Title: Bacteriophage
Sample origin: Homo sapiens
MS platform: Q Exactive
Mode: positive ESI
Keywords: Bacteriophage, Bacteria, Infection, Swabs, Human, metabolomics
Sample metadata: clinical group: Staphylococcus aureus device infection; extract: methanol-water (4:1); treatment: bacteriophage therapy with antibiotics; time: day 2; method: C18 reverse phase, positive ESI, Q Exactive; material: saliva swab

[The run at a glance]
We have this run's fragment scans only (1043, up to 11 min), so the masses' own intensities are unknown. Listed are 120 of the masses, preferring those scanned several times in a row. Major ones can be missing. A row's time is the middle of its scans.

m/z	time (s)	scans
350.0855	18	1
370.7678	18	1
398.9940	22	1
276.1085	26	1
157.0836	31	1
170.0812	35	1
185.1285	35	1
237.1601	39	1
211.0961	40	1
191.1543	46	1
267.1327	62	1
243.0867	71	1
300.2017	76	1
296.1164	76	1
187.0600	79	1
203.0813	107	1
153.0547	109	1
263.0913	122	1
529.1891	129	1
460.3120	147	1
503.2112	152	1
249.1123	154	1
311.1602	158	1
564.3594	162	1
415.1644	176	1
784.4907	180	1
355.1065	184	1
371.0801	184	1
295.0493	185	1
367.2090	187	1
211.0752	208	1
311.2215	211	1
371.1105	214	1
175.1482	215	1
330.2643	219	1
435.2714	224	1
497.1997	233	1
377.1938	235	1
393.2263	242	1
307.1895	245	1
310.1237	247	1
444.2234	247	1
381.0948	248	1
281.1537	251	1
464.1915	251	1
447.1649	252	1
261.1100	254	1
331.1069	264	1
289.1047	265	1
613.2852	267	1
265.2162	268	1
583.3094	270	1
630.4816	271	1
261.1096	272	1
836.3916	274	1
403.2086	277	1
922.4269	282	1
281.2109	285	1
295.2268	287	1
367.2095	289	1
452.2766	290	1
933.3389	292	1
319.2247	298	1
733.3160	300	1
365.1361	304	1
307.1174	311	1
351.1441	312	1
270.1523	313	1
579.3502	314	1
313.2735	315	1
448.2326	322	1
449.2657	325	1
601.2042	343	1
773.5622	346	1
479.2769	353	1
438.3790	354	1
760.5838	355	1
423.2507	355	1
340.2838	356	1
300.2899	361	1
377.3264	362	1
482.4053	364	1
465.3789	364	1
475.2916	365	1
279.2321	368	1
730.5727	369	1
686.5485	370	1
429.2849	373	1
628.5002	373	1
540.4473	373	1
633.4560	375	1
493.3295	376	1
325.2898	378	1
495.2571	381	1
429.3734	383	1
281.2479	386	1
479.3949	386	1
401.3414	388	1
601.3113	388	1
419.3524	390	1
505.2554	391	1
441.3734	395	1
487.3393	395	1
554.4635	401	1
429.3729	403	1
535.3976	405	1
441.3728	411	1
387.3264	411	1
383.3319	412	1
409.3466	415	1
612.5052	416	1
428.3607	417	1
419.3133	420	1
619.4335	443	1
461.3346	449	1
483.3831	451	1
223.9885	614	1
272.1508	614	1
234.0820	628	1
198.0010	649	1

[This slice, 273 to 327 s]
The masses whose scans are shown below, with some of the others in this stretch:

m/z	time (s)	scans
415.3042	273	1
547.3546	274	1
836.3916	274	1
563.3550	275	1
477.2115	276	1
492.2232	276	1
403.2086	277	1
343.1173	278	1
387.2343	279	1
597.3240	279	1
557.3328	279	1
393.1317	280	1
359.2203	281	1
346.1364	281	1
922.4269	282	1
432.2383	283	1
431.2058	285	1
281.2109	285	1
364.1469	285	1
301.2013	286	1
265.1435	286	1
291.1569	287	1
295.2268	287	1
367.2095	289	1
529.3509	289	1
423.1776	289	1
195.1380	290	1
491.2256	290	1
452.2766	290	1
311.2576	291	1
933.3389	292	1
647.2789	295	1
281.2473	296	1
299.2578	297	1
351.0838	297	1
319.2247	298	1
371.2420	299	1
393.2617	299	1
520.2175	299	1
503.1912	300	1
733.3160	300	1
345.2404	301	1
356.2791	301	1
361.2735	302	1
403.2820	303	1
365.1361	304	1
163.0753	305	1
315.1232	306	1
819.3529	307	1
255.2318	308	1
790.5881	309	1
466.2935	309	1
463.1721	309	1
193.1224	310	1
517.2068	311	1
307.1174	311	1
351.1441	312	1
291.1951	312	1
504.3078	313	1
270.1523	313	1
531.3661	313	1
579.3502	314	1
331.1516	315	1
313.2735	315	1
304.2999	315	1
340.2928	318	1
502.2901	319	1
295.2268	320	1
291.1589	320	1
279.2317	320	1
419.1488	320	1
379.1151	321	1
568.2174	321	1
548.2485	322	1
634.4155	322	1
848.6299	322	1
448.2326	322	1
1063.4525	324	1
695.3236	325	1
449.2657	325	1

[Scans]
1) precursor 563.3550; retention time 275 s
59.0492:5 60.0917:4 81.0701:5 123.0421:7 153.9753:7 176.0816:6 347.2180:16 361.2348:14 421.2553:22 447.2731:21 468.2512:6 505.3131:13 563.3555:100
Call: Best ion formula, uncertain: C30H52NaO8+. This scan alone may not settle the call.

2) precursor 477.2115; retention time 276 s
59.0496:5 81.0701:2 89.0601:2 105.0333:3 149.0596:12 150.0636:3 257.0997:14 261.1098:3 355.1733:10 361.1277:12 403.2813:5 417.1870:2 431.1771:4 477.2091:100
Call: Assigned ions: 355.1733 C16H28NaO7+, 257.0997 C10H18NaO6+, 149.0596 C9H9O2+, 59.0496 C3H7O+. Likely formula C23H34O9 ([M+Na]+, ion C23H34NaO9+). Likely class: Benzene and substituted derivatives.

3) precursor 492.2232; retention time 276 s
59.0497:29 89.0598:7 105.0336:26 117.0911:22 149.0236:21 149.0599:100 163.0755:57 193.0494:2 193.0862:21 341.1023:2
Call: Assigned product ions: 163.0755 C10H11O2+, 149.0599 C9H9O2+, 59.0497 C3H7O+. Likely formula C25H30O9 ([M+NH4]+, ion C25H34NO9+). Likely class: Benzene and substituted derivatives.

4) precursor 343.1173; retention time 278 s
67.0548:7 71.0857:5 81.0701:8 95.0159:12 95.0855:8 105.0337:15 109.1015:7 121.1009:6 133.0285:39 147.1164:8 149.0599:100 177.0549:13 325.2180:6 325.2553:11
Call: Fragment formulas: 177.0549 C10H9O3+, 149.0599 C9H9O2+, 133.0285 C8H5O2+, 105.0337 C7H5O+. Likely formula C19H18O6 ([M+H]+, ion C19H19O6+). Likely class: Benzene and substituted derivatives.

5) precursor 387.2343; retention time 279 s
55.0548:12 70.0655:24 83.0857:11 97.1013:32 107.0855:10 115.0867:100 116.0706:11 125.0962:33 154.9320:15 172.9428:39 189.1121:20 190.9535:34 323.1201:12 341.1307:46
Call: Low-mass fragments fit 125.0962 C8H13O+, 115.0867 C5H11N2O+, 97.1013 C7H13+, 70.0655 C4H8N+, 55.0548 C4H7+. Possible markers: 70.0655 (proline immonium). No formula scored well. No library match.

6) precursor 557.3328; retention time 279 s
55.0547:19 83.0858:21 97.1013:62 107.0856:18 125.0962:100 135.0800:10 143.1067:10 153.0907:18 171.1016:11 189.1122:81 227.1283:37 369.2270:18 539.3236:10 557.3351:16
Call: Peaks explained: 189.1122 C9H17O4+, 125.0962 C8H13O+. The ion is C29H49O10+.

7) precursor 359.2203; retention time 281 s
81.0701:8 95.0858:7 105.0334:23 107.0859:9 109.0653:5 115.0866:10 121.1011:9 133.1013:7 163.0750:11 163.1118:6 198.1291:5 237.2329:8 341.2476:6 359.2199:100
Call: Best ion formula, uncertain: C20H32NaO4+. The call may need more than this one scan.
Candidates for C20H32O4 [M+Na]+, with the chance of each: Prostaglandin A1, CCCCCC(O)C=CC1C=CC(=O)C1CCCCCCC(=O)O 20%; not listed 80%

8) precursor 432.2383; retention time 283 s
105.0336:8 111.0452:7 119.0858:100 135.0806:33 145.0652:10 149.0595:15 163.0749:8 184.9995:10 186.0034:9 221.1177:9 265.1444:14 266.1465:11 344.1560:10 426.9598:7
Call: Assigned product ions: 135.0806 C9H11O+, 119.0858 C9H11+. Best ion formula, uncertain: C24H34NO6+.

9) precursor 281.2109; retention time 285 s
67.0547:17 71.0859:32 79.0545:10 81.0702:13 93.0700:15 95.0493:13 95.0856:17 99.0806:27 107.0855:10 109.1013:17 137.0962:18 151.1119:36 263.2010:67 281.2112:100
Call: Fragment formulas: 263.2010 C17H27O2+, 151.1119 C10H15O+. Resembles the [M+H-2H2O]+ spectrum of FA 18:2;O3 (m/z 293.2111); the precursor differs by -C. That gives C17H29O3+. The scaffold is a hypothesis.

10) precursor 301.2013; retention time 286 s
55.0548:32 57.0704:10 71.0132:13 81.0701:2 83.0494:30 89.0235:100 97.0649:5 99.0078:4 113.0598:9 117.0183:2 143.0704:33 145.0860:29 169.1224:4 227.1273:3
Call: Assigned product ions: 143.0704 C7H11O3+, 89.0235 C3H5O3+, 55.0548 C4H7+. The ion is C16H29O5+. Likely class: Fatty Acyls.
Candidates for C16H28O5 [M+H]+, with the chance of each: C=C(C)COC(CC(=O)OCCCC)C(=O)OCCCC (in silico) 7%; C=CCCOC(CC(=O)OCCCC)C(=O)OCCCC (in silico) 3%; not listed 90%

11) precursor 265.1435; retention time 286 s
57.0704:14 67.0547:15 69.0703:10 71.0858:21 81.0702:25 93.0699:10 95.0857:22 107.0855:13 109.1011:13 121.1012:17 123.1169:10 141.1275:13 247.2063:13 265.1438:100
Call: Fragment formulas: 121.1012 C9H13+, 95.0857 C7H11+, 81.0702 C6H9+, 71.0858 C5H11+. The ion is C15H21O4+.

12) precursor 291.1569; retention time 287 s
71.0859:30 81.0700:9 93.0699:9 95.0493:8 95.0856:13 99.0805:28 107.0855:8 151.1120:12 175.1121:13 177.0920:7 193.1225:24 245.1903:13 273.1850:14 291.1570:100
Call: Fragment formulas: 193.1225 C12H17O2+, 175.1121 C12H15O+, 99.0805 C6H11O+, 71.0859 C5H11+. Likely formula C15H24O4 ([M+Na]+, ion C15H24NaO4+).

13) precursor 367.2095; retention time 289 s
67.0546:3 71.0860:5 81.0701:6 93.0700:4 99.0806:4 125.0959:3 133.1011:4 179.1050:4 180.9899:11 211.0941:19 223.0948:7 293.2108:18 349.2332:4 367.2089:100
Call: Assigned ions: 293.2108 C18H29O3+, 211.0941 C9H16NaO4+. Likely formula C18H32O6 ([M+Na]+, ion C18H32NaO6+).

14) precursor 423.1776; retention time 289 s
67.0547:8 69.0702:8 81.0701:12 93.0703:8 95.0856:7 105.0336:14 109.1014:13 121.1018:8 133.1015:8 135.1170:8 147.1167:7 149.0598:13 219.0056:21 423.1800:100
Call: Formula candidates: C18H32O9P+ 0.74; C23H28NaO6+ 0.20. The first would be C18H31O9P as [M+H]+. If C18H32O9P+: assigned product ions: 219.0056 C7H8O6P+, 109.1014 C8H13+, 105.0336 C7H5O+. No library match.

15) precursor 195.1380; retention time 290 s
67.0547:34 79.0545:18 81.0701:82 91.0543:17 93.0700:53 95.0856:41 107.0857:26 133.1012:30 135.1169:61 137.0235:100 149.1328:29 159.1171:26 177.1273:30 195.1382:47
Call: Neutral losses: H2O to 177.1273, 2 H2O to 159.1171, CH2O2 to 149.1328, C2H4O2 to 135.1169. The ion is C12H19O2+.

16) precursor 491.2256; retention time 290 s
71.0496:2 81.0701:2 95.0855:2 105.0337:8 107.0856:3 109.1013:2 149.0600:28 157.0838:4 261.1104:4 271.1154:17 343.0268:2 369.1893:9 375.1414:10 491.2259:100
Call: Assigned product ions: 375.1414 C18H24NaO7+, 369.1893 C17H30NaO7+, 271.1154 C11H20NaO6+, 157.0838 C6H14NaO3+, 149.0600 C9H9O2+, 105.0337 C7H5O+. Likely formula C24H36O9 ([M+Na]+, ion C24H36NaO9+). Likely class: Benzene and substituted derivatives.

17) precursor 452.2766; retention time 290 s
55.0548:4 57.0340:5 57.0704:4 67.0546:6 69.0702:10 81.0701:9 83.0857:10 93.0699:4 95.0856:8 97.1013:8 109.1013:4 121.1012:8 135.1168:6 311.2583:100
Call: Assigned ions: 311.2583 C19H35O3+, 83.0857 C6H11+, 81.0701 C6H9+, 69.0702 C5H9+. Lipid: LPE 16:1 (C21H42NO7P, [M+H]+).

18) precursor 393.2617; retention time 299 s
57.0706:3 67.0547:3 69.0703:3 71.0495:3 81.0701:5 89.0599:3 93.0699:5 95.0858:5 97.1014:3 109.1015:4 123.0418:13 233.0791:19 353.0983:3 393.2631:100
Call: Low-mass fragments fit 109.1015 C8H13+, 95.0858 C7H11+, 93.0699 C7H9+, 89.0599 C4H9O2+, 81.0701 C6H9+. Possible markers: 89.0599 (polyethylene glycol unit). No formula scored well. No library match.

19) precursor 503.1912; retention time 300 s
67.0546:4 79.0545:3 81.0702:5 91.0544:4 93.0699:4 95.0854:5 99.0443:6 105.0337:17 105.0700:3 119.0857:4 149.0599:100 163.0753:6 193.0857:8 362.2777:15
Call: Likely formula C26H30O10 ([M+H]+, ion C26H31O10+).
Candidates for C26H30O10 [M+H]+, with the chance of each: O=C(CCC(=O)OCCOCCOC(=O)c1ccccc1)OCCOCCOC(=O)c1ccccc1 (in silico) 16%; not listed 84%

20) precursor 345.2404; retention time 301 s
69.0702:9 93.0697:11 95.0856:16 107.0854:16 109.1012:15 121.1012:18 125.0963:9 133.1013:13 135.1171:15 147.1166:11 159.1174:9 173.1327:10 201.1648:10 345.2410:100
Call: Assigned product ions: 135.1171 C10H15+, 133.1013 C10H13+, 121.1012 C9H13+, 109.1012 C8H13+, 107.0854 C8H11+, 95.0856 C7H11+. Best ion formula, uncertain: C20H34NaO3+.

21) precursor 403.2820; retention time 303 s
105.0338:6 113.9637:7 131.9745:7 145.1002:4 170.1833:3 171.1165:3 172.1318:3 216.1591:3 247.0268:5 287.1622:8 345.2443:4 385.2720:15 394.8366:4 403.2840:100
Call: Neutral losses: H2O to 385.2720. Low-mass fragments fit 171.1165 C13H15+. No formula scored well. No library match.

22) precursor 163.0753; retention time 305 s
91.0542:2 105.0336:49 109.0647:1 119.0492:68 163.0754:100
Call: Peaks explained: 119.0492 C8H7O+, 105.0336 C7H5O+. The ion is C10H11O2+.

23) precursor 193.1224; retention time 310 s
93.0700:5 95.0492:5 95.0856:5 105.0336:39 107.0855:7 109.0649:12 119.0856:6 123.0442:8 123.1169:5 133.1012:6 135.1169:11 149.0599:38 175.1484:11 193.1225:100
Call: Peaks explained: 149.0599 C9H9O2+, 105.0336 C7H5O+. The ion is C12H17O2+.

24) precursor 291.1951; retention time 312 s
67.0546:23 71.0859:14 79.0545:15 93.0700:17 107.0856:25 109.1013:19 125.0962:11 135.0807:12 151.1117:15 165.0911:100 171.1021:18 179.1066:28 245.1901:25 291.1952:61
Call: Fragments: 245.1901 C17H25O+, 179.1066 C11H15O2+, 165.0911 C10H13O2+, 107.0856 C8H11+. The ion is C18H27O3+.

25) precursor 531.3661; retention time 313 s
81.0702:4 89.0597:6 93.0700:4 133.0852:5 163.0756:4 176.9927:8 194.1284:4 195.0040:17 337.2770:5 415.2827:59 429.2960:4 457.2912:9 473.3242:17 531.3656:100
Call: Fragments: 473.3242 C27H46NaO5+, 457.2912 C26H42NaO5+, 415.2827 C24H40NaO4+. Best ion formula, uncertain: C30H52NaO6+.
Candidates for C30H52O6 [M+Na]+, with the chance of each: CCC(C)(C)C(=O)OC1CCC2(C)C(C1)CC(O)C1C2CC(O)C2(C)C(C(C)CCCOO)CCC12 13%; CC1=C(CCC2C(C)(O)CCC3OC(C)(C)C(O)CCC32C)C(C)(CC=CC(C)(C)OO)C(O)CC1 6%; C=C(OO)C(C)CCC1(C)C(CCC2C(C)(O)CCC3OC(C)(C)C(O)CCC32C)=C(C)CCC1O 5%; not listed 76%

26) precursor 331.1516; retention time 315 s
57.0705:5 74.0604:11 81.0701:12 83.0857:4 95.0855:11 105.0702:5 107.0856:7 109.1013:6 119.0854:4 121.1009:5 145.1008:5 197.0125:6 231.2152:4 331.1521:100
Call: Assigned ions: 95.0855 C7H11+, 81.0701 C6H9+. Best ion formula, uncertain: C17H24NaO5+.

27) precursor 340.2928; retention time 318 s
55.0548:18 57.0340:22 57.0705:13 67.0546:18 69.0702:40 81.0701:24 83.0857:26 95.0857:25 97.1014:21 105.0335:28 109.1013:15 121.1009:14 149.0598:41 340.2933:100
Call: The ion is C21H39O3+. Likely class: Glycerolipids. What was isolated is the M+1 isotope of that ion.

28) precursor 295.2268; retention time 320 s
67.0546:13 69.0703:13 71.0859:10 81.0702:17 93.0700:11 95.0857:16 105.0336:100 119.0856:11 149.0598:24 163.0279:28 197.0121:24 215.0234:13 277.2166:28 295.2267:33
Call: Assigned product ions: 277.2166 C18H29O2+, 105.0336 C7H5O+. The ion is C18H31O3+.

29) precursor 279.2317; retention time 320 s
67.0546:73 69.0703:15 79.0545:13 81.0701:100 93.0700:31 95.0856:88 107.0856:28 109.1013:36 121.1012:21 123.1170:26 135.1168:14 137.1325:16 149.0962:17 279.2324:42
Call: Fragments: 95.0856 C7H11+, 81.0701 C6H9+, 67.0546 C5H7+. The ion is C18H31O2+. Likely class: Fatty Acyls.

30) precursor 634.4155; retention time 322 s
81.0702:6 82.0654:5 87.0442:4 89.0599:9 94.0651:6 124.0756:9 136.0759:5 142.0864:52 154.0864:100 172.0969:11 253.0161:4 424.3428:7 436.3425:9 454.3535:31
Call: Neutral losses: C6H12O6 to 454.3535. Formula candidates: C32H60NO11+ 0.66. If C32H60NO11+: assigned product ions: 454.3535 C26H48NO5+, 436.3425 C26H46NO4+, 424.3428 C25H46NO4+, 172.0969 C8H14NO3+, 154.0864 C8H12NO2+, 89.0599 C4H9O2+. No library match.

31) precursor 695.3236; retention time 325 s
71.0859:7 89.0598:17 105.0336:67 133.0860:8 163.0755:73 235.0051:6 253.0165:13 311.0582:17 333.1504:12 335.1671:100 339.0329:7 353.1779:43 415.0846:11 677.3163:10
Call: Low-mass fragments fit 133.0860 C6H13O3+, 89.0598 C4H9O2+, 71.0859 C5H11+. Possible markers: 89.0598 (polyethylene glycol unit). Formula candidates: C30H51N2O16+ 0.25. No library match.

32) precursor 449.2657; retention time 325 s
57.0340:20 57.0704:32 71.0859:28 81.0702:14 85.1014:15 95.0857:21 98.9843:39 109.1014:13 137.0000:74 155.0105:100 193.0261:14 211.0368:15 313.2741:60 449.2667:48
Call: Low-mass fragments fit 95.0857 C7H11+, 85.1014 C6H13+, 71.0859 C5H11+, 57.0704 C4H9+, 57.0340 C3H5O+. Formula candidates: C22H42O7P+ 0.20. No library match.

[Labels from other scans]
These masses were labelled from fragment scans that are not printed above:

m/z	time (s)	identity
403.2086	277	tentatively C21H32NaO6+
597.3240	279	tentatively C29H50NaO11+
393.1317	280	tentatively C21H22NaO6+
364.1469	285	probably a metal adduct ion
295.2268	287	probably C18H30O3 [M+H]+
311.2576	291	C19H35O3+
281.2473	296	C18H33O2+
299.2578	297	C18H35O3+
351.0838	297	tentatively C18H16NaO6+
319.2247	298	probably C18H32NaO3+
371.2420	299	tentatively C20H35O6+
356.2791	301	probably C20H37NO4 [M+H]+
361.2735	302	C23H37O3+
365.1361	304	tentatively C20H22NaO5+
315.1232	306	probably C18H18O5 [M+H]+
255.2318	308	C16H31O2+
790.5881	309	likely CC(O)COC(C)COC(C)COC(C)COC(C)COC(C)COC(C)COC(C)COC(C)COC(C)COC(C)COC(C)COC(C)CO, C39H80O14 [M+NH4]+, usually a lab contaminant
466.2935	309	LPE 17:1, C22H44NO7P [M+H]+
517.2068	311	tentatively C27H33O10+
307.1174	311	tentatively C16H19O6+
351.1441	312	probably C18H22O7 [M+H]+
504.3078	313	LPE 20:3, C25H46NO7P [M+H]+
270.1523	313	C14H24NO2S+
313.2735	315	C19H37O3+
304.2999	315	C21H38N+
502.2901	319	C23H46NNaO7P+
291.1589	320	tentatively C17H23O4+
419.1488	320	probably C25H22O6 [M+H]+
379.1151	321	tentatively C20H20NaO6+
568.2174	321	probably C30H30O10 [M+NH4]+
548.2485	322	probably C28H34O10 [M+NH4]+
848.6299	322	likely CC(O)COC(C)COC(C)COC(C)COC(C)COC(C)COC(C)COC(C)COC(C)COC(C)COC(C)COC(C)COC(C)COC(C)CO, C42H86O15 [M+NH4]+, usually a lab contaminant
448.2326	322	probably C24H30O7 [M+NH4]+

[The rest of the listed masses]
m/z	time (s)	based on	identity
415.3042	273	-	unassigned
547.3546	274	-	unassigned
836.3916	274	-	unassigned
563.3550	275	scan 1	tentatively C30H52NaO8+
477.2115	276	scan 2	probably C23H34O9 [M+Na]+
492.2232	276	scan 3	probably C25H30O9 [M+NH4]+
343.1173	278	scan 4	probably C19H18O6 [M+H]+
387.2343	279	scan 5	unassigned
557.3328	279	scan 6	C29H49O10+
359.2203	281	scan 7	tentatively C20H32NaO4+
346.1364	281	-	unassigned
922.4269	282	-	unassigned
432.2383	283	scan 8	tentatively C24H34NO6+
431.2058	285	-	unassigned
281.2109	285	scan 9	C17H29O3+
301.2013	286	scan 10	C16H29O5+
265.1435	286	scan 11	C15H21O4+
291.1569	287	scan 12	probably C15H24O4 [M+Na]+
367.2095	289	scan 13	probably C18H32O6 [M+Na]+
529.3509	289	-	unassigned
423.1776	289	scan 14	unassigned
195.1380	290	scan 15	C12H19O2+
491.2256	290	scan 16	probably C24H36O9 [M+Na]+
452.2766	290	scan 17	LPE 16:1, C21H42NO7P [M+H]+
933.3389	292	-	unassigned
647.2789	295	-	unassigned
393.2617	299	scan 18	unassigned
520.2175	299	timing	probably [M+NH4]+ of the molecule that gives 503.1912 (C26H30O10)
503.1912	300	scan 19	probably C26H30O10 [M+H]+
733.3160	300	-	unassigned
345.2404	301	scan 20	tentatively C20H34NaO3+
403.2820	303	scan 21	unassigned
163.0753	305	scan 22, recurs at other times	C10H11O2+ (perhaps background, or a peak's tail)
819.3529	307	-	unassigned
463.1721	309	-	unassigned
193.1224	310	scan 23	C12H17O2+
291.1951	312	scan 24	C18H27O3+
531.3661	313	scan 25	tentatively C30H52NaO6+
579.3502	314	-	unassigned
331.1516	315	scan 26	tentatively C17H24NaO5+
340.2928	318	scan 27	perhaps an isotope peak of C21H39O3+
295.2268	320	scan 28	C18H31O3+
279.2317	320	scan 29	C18H31O2+
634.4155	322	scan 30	unassigned
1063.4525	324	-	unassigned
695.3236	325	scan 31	unassigned
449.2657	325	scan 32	unassigned

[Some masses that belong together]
- At 300 s, 2 masses probably come from one molecule, C26H30O10: 503.1912 [M+H]+ and 520.2175 [M+NH4]+.